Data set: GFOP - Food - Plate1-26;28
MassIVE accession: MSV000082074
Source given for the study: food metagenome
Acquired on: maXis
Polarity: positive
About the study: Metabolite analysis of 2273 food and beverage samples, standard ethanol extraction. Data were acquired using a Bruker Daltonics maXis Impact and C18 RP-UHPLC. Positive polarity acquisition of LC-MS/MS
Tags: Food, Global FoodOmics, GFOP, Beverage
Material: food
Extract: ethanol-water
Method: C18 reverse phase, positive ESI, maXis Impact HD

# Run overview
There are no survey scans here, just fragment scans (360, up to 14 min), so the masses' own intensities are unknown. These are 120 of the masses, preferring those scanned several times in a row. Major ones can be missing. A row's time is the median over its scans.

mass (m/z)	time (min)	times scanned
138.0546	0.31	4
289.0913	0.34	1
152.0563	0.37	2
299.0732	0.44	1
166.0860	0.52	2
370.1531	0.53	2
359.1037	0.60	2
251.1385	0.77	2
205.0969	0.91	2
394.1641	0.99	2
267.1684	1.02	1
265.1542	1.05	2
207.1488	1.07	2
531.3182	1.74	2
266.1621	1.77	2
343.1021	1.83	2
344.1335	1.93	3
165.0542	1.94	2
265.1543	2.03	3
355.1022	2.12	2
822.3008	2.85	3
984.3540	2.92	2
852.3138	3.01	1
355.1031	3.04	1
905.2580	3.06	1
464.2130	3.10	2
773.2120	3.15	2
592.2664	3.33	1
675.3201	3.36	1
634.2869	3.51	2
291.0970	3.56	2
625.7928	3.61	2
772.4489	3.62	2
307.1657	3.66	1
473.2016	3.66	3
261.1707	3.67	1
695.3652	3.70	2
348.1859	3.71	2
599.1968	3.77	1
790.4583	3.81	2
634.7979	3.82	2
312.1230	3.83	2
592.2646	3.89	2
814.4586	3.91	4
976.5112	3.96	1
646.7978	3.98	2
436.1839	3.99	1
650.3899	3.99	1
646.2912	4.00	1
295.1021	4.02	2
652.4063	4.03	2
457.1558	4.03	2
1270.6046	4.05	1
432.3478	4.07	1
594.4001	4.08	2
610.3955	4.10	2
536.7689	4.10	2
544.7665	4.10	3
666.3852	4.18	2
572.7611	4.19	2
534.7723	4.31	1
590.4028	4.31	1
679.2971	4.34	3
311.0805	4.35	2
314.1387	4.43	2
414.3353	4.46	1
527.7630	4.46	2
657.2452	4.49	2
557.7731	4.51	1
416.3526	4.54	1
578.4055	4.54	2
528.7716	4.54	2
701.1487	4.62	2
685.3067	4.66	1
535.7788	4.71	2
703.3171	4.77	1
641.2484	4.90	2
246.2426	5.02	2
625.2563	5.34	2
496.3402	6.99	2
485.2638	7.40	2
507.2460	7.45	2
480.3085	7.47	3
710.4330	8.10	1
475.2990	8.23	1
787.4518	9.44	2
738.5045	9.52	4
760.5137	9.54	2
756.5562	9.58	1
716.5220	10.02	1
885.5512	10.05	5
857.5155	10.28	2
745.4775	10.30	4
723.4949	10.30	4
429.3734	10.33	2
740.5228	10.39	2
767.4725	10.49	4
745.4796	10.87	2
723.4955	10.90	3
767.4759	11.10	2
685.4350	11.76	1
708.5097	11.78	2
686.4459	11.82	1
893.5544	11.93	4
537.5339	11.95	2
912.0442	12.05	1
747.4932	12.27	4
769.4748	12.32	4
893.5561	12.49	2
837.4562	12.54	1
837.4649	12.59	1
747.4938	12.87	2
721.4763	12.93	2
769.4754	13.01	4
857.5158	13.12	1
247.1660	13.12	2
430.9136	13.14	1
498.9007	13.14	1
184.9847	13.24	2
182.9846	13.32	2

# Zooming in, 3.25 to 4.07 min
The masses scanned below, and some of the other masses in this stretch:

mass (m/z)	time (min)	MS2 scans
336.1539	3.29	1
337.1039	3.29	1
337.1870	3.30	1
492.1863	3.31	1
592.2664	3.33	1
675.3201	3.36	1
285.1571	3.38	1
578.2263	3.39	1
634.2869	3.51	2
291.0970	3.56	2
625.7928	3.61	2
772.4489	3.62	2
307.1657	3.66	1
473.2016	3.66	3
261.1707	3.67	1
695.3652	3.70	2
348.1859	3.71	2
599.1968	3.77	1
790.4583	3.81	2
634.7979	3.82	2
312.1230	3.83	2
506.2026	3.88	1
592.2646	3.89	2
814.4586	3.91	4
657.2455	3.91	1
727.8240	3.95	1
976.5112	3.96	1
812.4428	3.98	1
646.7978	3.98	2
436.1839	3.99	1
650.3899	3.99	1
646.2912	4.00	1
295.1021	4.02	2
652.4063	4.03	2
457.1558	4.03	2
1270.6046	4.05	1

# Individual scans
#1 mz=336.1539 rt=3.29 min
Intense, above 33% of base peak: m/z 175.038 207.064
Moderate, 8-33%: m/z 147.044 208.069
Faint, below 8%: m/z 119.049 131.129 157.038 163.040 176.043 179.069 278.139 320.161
Formula candidates: C16H22N3O5+ 0.09. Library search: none.

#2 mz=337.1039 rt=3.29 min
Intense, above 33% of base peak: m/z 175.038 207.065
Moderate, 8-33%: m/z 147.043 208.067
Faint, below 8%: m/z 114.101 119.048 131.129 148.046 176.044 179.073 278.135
Likely Diethylene glycol dibenzoate, O=C(OCCOCCOC(=O)c1ccccc1)c1ccccc1 (C18H18O5, [M+Na]+). Another ion of the same compound would help confirm this. Estimated probability 0.71.
Fragment ions: m/z 119.048 C8H7O+; m/z 147.043 C9H7O2+ loss of C9H11NaO3; m/z 175.038 C10H7O3+ loss of C8H11NaO2; m/z 207.065 C11H11O4+ loss of C7H7NaO

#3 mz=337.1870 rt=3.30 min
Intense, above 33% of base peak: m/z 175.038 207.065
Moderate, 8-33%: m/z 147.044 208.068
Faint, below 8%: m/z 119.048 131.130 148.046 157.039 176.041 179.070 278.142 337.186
[M+H]+ of C16H24N4O4; best candidate, uncertain: Sinapoylagmatine, COc1cc(C=CC(=O)NCCCCN=C(N)N)cc(OC)c1O. Estimated probability 0.55. Likely class: Cinnamic acids and derivatives.
Structure candidates for C16H24N4O4 [M+H]+, most likely first: Sinapoylagmatine, COc1cc(C=CC(=O)NCCCCN=C(N)N)cc(OC)c1O 55%; something else 45%
Fragment ions: m/z 119.048 C8H7O+; m/z 147.044 C9H7O2+ loss of C7H18N4O2; m/z 175.038 C10H7O3+ loss of C6H18N4O; m/z 207.065 C11H11O4+ loss of C5H14N4; m/z 337.186 C16H25N4O4+ (precursor)

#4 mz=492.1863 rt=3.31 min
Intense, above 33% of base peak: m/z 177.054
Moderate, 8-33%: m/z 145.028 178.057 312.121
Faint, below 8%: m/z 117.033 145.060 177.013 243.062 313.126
Ion C24H30NO10+, likely [M+H]+ of C24H29NO10; structure open. Estimated probability 0.99.
Fragment ions: m/z 145.028 C9H5O2+; m/z 177.054 C10H9O3+; m/z 312.121 C18H18NO4+ loss of C6H12O6

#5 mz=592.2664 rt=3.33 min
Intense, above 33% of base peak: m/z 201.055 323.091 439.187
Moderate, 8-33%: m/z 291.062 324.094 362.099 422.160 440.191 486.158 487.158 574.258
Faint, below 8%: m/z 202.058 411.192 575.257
Ion formula probably C32H38N3O8+. Estimated probability 0.57.
Fragment ions: m/z 201.055 C12H9O3+; m/z 323.091 C19H15O5+; m/z 411.192 C23H27N2O5+ loss of C9H11NO3; m/z 422.160 C24H24NO6+ loss of C8H14N2O2; m/z 439.187 C24H27N2O6+ loss of C8H11NO2

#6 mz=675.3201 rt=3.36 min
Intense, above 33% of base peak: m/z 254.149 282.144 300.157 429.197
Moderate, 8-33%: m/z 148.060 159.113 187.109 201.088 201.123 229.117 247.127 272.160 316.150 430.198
Ion C28H47N6O13+, likely [M+H]+ of C28H46N6O13; structure open. Estimated probability 0.97. Likely class: Carboxylic acids and derivatives.
Structure candidates for C28H46N6O13 [M+H]+, most likely first: CC(=O)NC(C)C(=O)NC(CO)C(=O)NC(C(=O)NC(CCC(=O)O)C(=O)NC(C(=O)NC(CCC(=O)O)C(=O)O)C(C)C)C(C)C (in silico) 15%; something else 85%
Fragment ions: m/z 148.060 C5H10NO4+; m/z 159.113 C7H15N2O2+; m/z 187.109 C11H13N3+•; m/z 201.088 C9H9N6+; m/z 201.123 C9H17N2O3+; m/z 229.117 C10H17N2O4+; m/z 247.127 C10H19N2O5+; m/z 254.149 C12H20N3O3+; m/z 272.160 C12H22N3O4+; m/z 282.144 C13H20N3O4+; m/z 316.150 C13H22N3O6+

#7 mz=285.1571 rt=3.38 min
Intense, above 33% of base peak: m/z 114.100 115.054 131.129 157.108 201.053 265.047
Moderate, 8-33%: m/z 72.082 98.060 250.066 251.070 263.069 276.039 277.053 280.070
By mass alone: 131.129 C5H15N4+, 115.054 C9H7+, 98.060 C5H8NO+. Formula: undetermined. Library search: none.

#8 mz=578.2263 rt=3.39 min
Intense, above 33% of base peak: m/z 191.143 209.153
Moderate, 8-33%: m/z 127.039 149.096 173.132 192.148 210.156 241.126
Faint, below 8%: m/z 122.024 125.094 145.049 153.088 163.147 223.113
By mass alone: 173.132 C13H17+, 163.147 C12H19+, 149.096 C10H13O+, 127.039 C6H7O3+. Formula: undetermined. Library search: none.

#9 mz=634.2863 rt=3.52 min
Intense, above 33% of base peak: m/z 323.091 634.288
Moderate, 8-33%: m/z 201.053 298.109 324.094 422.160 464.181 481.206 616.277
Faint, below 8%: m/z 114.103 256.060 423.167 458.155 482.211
Formula: undetermined. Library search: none.

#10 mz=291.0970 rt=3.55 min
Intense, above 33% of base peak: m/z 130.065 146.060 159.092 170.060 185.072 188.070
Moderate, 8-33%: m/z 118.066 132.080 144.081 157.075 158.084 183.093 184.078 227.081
[M+H]+ of C14H14N2O5; best candidate, uncertain: Malonyltryptophan, O=C(O)CC(=O)NC(Cc1c[nH]c2ccccc12)C(=O)O. Estimated probability 0.67. Likely class: Carboxylic acids and derivatives.
Structure candidates for C14H14N2O5 [M+H]+, most likely first: Malonyltryptophan, O=C(O)CC(=O)NC(Cc1c[nH]c2ccccc12)C(=O)O 67%; something else 33%
Fragment ions: m/z 118.066 C8H8N+ loss of C6H7NO5; m/z 130.065 C9H8N+ loss of C5H7NO5; m/z 132.080 C9H10N+ loss of C5H5NO5; m/z 144.081 C10H10N+ loss of C4H5NO5; m/z 146.060 C9H8NO+ loss of C5H7NO4; m/z 157.075 C10H9N2+ loss of C4H6O5; m/z 158.084 C10H10N2+•; m/z 159.092 C10H11N2+ loss of C4H4O5; m/z 170.060 C11H8NO+ loss of C3H7NO4; m/z 188.070 C11H10NO2+ loss of C3H5NO3; m/z 227.081 C13H11N2O2+ loss of CH2O2 + H2O

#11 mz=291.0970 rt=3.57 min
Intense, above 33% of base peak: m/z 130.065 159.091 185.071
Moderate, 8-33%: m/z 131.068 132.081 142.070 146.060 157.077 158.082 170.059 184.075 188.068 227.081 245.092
[M+H]+ of C14H14N2O5; best candidate, uncertain: Malonyltryptophan, O=C(O)CC(=O)NC(Cc1c[nH]c2ccccc12)C(=O)O. Estimated probability 0.66. Likely class: Carboxylic acids and derivatives.
Structure candidates for C14H14N2O5 [M+H]+, most likely first: Malonyltryptophan, O=C(O)CC(=O)NC(Cc1c[nH]c2ccccc12)C(=O)O 66%; something else 34%
Fragment ions: m/z 130.065 C9H8N+ loss of C5H7NO5; m/z 132.081 C9H10N+ loss of C5H5NO5; m/z 146.060 C9H8NO+ loss of C5H7NO4; m/z 159.091 C10H11N2+ loss of C4H4O5; m/z 170.059 C11H8NO+ loss of C3H7NO4; m/z 185.071 C11H9N2O+ loss of C3H6O4; m/z 227.081 C13H11N2O2+ loss of CH2O2 + H2O; m/z 245.092 C13H13N2O3+ loss of CH2O2

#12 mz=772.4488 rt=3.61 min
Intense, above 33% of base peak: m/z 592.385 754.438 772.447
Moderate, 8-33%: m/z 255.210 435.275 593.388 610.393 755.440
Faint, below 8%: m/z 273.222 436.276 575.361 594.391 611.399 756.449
Ion C39H66NO14+, likely [M+H]+ of C39H65NO14; structure open. Estimated probability 0.84.
Fragment ions: m/z 255.210 C19H27+; m/z 273.222 C19H29O+; m/z 435.275 C25H39O6+; m/z 575.361 C26H55O13+ loss of C13H11NO; m/z 592.385 C33H54NO8+ loss of C6H12O6; m/z 610.393 C33H56NO9+ loss of C6H10O5; m/z 754.438 C39H64NO13+ loss of H2O; m/z 772.447 C39H66NO14+ (precursor)

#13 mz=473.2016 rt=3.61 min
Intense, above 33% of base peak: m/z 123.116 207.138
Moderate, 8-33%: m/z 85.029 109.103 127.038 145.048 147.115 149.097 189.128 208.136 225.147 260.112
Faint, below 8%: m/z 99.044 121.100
Ion formula probably C22H33O11+. A better scan would help confirm this. Estimated probability 0.73.
Fragment ions: m/z 85.029 C4H5O2+; m/z 99.044 C5H7O2+; m/z 123.116 C9H15+; m/z 127.038 C6H7O3+; m/z 189.128 C13H17O+; m/z 207.138 C13H19O2+

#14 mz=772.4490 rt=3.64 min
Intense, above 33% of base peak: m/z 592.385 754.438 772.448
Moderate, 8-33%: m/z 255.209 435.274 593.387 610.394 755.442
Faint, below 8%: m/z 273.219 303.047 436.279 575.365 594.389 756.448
Ion C39H66NO14+, likely [M+H]+ of C39H65NO14; structure open. Estimated probability 0.84. Likely class: Steroids and steroid derivatives.
Fragment ions: m/z 255.209 C19H27+; m/z 273.219 C19H29O+; m/z 435.274 C25H39O6+; m/z 592.385 C33H54NO8+ loss of C6H12O6; m/z 610.394 C33H56NO9+ loss of C6H10O5; m/z 754.438 C39H64NO13+ loss of H2O; m/z 755.442 C39H65NO13+•; m/z 772.448 C39H66NO14+ (precursor)

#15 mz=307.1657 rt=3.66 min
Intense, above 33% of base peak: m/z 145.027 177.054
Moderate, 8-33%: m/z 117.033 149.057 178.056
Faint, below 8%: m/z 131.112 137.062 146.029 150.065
Likely COc1cc(C=CC(=O)NCCCCNC(C)=O)ccc1O (C16H22N2O4, [M+H]+). Estimated probability 0.88. Likely class: Cinnamic acids and derivatives.
Structure candidates for C16H22N2O4 [M+H]+, most likely first: COc1cc(C=CC(=O)NCCCCNC(C)=O)ccc1O 88%; something else 12%
Fragment ions: m/z 117.033 C8H5O+ loss of C8H18N2O3; m/z 145.027 C9H5O2+ loss of C7H18N2O2; m/z 177.054 C10H9O3+ feruloyl acylium

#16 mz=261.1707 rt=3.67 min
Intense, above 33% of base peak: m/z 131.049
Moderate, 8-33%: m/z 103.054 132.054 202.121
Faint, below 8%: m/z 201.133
Ion C14H21N4O+, likely [M+H]+ of C14H20N4O; structure open. Estimated probability 0.96. Likely class: Cinnamic acids and derivatives.
Structure candidates for C14H20N4O [M+H]+, most likely first: N-[4-(diaminomethylideneamino)butyl]-3-phenylprop-2-enamide, N=C(N)NCCCCNC(=O)C=Cc1ccccc1 (in silico) 23%; something else 77%
Fragment ions: m/z 103.054 C8H7+ loss of C6H14N4O; m/z 131.049 C9H7O+ loss of C5H14N4; m/z 202.121 C11H14N4+•

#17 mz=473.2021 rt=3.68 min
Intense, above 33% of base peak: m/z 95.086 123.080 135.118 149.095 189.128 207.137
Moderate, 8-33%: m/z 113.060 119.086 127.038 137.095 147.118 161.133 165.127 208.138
Composition C22H33O11+; not identified further. Estimated probability 0.99.
Fragment ions: m/z 95.086 C7H11+; m/z 113.060 C6H9O2+; m/z 119.086 C9H11+; m/z 123.080 C8H11O+; m/z 127.038 C6H7O3+; m/z 137.095 C9H13O+; m/z 149.095 C10H13O+; m/z 161.133 C12H17+; m/z 165.127 C11H17O+; m/z 189.128 C13H17O+; m/z 207.137 C13H19O2+

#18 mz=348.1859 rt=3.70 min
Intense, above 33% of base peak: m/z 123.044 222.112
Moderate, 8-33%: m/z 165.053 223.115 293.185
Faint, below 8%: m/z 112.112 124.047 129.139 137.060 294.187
By mass alone: 137.060 C8H9O2+, 129.139 C7H17N2+, 123.044 C7H7O2+. Formula: undetermined. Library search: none.

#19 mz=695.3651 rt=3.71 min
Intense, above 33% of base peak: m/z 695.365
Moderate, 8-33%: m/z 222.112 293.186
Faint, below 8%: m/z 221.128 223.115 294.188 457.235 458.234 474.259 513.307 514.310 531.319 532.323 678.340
Ion C37H51N4O9+, likely [M+H]+ of C37H50N4O9; structure open. Estimated probability 0.99. Likely class: Phenols.
Structure candidates for C37H50N4O9 [M+H]+, most likely first: NCCCN(CCCCN(CCCNC(=O)CCc1ccc(O)c(O)c1)C(=O)CCc1ccc(O)c(O)c1)C(=O)CCc1ccc(O)c(O)c1 19%; O=C(CCc1ccc(O)c(O)c1)NCCCNCCCCN(CCCNC(=O)CCc1ccc(O)c(O)c1)C(=O)CCc1ccc(O)c(O)c1 (in silico) 19%; something else 62%
Fragment ions: m/z 221.128 C12H17N2O2+; m/z 222.112 C12H16NO3+; m/z 293.186 C16H25N2O3+; m/z 474.259 C25H36N3O6+; m/z 695.365 C37H51N4O9+ (precursor)

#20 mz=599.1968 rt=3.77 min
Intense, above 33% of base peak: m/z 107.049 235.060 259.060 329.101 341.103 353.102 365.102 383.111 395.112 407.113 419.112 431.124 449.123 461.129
Likely Phloretin + C-Hex, C-Hex, O=C(CCc1ccc(O)cc1)c1c(O)c(C2OC(CO)C(O)C(O)C2O)c(O)c(C2OC(CO)C(O)C(O)C2O)c1O (C27H34O15, [M+H]+). Estimated probability 0.76. Likely class: Linear 1,3-diarylpropanoids.
Structure candidates for C27H34O15 [M+H]+, most likely first: Phloretin + C-Hex, C-Hex, O=C(CCc1ccc(O)cc1)c1c(O)c(C2OC(CO)C(O)C(O)C2O)c(O)c(C2OC(CO)C(O)C(O)C2O)c1O 76%; O=C(CCc1cc(C2OC(CO)C(O)C(O)C2O)c(O)c(C2OC(CO)C(O)C(O)C2O)c1)c1c(O)cc(O)cc1O 4%; something else 20%
Fragment ions: m/z 107.049 C7H7O+ hydroxybenzyl; m/z 235.060 C12H11O5+; m/z 259.060 C14H11O5+; m/z 329.101 C18H17O6+; m/z 341.103 C19H17O6+; m/z 419.112 C24H19O7+; m/z 449.123 C25H21O8+; m/z 461.129 C19H25O13+ loss of C8H10O2

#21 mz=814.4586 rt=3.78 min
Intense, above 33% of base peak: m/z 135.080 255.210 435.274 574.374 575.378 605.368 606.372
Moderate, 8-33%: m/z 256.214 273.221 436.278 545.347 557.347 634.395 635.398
Losses from the precursor: C6H12O6 to 634.395. Formula: undetermined. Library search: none.

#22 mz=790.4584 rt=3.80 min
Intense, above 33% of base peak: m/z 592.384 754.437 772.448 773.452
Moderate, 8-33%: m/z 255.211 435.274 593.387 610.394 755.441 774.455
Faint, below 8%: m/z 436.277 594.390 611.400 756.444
Losses from the precursor: H2O to 772.448, 2 H2O to 754.437. Formula: undetermined. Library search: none.

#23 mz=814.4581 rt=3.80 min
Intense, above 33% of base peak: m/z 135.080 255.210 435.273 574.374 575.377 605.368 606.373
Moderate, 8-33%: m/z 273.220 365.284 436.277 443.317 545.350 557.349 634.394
Losses from the precursor: C6H12O6 to 634.394. Formula: undetermined. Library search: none.

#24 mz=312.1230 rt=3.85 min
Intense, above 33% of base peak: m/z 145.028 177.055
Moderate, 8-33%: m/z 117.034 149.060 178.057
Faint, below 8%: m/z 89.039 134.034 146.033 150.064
Composition C18H18NO4+; not identified further. Estimated probability 1.00.
Fragment ions: m/z 117.034 C8H5O+ loss of C10H13NO3; m/z 145.028 C9H5O2+ loss of C9H13NO2; m/z 149.060 C9H9O2+ loss of C9H9NO2; m/z 177.055 C10H9O3+ loss of C8H9NO

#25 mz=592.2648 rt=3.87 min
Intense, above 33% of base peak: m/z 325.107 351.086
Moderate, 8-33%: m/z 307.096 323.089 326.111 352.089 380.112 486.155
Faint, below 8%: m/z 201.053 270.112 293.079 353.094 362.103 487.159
Ion C32H38N3O8+, likely [M+H]+ of C32H37N3O8; structure open. Estimated probability 0.86.
Structure candidates for C32H37N3O8 [M+H]+, most likely first: COc1cc(C2Oc3c(OC)cc(C=CC(=O)NCCCCN)cc3C2C(=O)NCC(O)c2ccc(O)cc2)ccc1O (in silico) 13%; something else 87%
Fragment ions: m/z 270.112 C16H16NO3+; m/z 307.096 C19H15O4+; m/z 325.107 C19H17O5+; m/z 351.086 C20H15O6+; m/z 362.103 C21H16NO5+; m/z 380.112 C21H18NO6+

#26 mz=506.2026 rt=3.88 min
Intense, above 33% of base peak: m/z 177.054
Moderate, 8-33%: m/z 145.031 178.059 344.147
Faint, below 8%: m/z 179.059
Composition C25H32NO10+; not identified further. Estimated probability 0.99. Likely class: Organooxygen compounds.
Fragment ions: m/z 177.054 C10H9O3+

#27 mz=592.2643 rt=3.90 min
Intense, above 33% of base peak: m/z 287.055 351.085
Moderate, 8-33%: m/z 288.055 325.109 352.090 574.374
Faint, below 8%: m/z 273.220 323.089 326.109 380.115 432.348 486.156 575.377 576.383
Ion C32H38N3O8+, likely [M+H]+ of C32H37N3O8; structure open. A better scan would help confirm this. Estimated probability 0.80.
Fragment ions: m/z 273.220 C19H29O+; m/z 287.055 C15H11O6+; m/z 325.109 C22H15NO2+•; m/z 351.085 C20H15O6+

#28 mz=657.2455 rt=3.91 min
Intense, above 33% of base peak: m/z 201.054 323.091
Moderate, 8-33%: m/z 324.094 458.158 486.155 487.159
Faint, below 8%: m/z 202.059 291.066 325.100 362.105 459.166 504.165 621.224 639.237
Ion C36H37N2O10+, likely [M+H]+ of C36H36N2O10; structure open. Estimated probability 0.96.
Structure candidates for C36H36N2O10 [M+H]+, most likely first: COc1cc(C2c3cc(O)c(OC)cc3C=C(C(=O)NCC(O)c3ccc(O)cc3)C2C(=O)NCC(O)c2ccc(O)cc2)ccc1O (in silico) 9%; COc1cc(C2Oc3c(OC)cc(C=CC(=O)NCC(O)c4ccc(O)cc4)cc3C2C(=O)NCC(O)c2ccc(O)cc2)ccc1O (in silico) 4%; something else 87%
Fragment ions: m/z 201.054 C12H9O3+; m/z 323.091 C19H15O5+; m/z 458.158 C27H24NO6+ loss of C9H13NO4; m/z 486.155 C28H24NO7+ loss of C8H13NO3; m/z 504.165 C28H26NO8+ loss of C8H11NO2

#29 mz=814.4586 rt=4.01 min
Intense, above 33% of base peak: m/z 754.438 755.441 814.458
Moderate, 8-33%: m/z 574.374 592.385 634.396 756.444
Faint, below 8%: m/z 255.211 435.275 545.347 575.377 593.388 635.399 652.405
Losses from the precursor: C2H4O2 to 754.438, C6H12O6 to 634.396. Formula: undetermined. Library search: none.

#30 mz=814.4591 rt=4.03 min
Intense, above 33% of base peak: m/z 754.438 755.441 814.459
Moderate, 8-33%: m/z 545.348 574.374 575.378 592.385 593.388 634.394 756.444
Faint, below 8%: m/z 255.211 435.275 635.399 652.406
Losses from the precursor: C2H4O2 to 754.438, C6H12O6 to 634.394. Formula: undetermined. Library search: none.

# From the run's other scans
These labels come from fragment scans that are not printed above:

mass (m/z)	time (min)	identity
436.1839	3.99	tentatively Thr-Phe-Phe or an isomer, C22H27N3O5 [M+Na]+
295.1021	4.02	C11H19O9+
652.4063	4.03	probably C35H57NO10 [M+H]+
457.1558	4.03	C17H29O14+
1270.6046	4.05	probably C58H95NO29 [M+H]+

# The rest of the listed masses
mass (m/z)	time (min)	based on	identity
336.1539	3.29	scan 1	unlabelled
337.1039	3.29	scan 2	likely Diethylene glycol dibenzoate, C18H18O5 [M+Na]+, usually a lab contaminant
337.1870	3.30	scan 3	tentatively Sinapoylagmatine, C16H24N4O4 [M+H]+
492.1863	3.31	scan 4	probably C24H29NO10 [M+H]+
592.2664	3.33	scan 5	tentatively C32H38N3O8+
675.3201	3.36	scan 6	probably C28H46N6O13 [M+H]+
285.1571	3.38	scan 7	unlabelled
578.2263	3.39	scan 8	unlabelled
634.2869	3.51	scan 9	unlabelled
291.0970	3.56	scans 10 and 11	tentatively Malonyltryptophan, C14H14N2O5 [M+H]+
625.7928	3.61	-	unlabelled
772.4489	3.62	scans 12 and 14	probably C39H65NO14 [M+H]+
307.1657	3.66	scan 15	likely COc1cc(C=CC(=O)NCCCCNC(C)=O)ccc1O, C16H22N2O4 [M+H]+
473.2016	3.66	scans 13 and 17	tentatively C22H33O11+
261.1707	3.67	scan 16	probably C14H20N4O [M+H]+
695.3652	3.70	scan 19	probably C37H50N4O9 [M+H]+
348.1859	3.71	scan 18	unlabelled
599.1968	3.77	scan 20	likely Phloretin + C-Hex, C-Hex, C27H34O15 [M+H]+
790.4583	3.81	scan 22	unlabelled
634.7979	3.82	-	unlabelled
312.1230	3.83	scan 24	C18H18NO4+
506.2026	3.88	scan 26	C25H32NO10+
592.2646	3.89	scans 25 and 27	probably C32H37N3O8 [M+H]+
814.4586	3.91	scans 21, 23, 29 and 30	unlabelled
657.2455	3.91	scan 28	probably C36H36N2O10 [M+H]+
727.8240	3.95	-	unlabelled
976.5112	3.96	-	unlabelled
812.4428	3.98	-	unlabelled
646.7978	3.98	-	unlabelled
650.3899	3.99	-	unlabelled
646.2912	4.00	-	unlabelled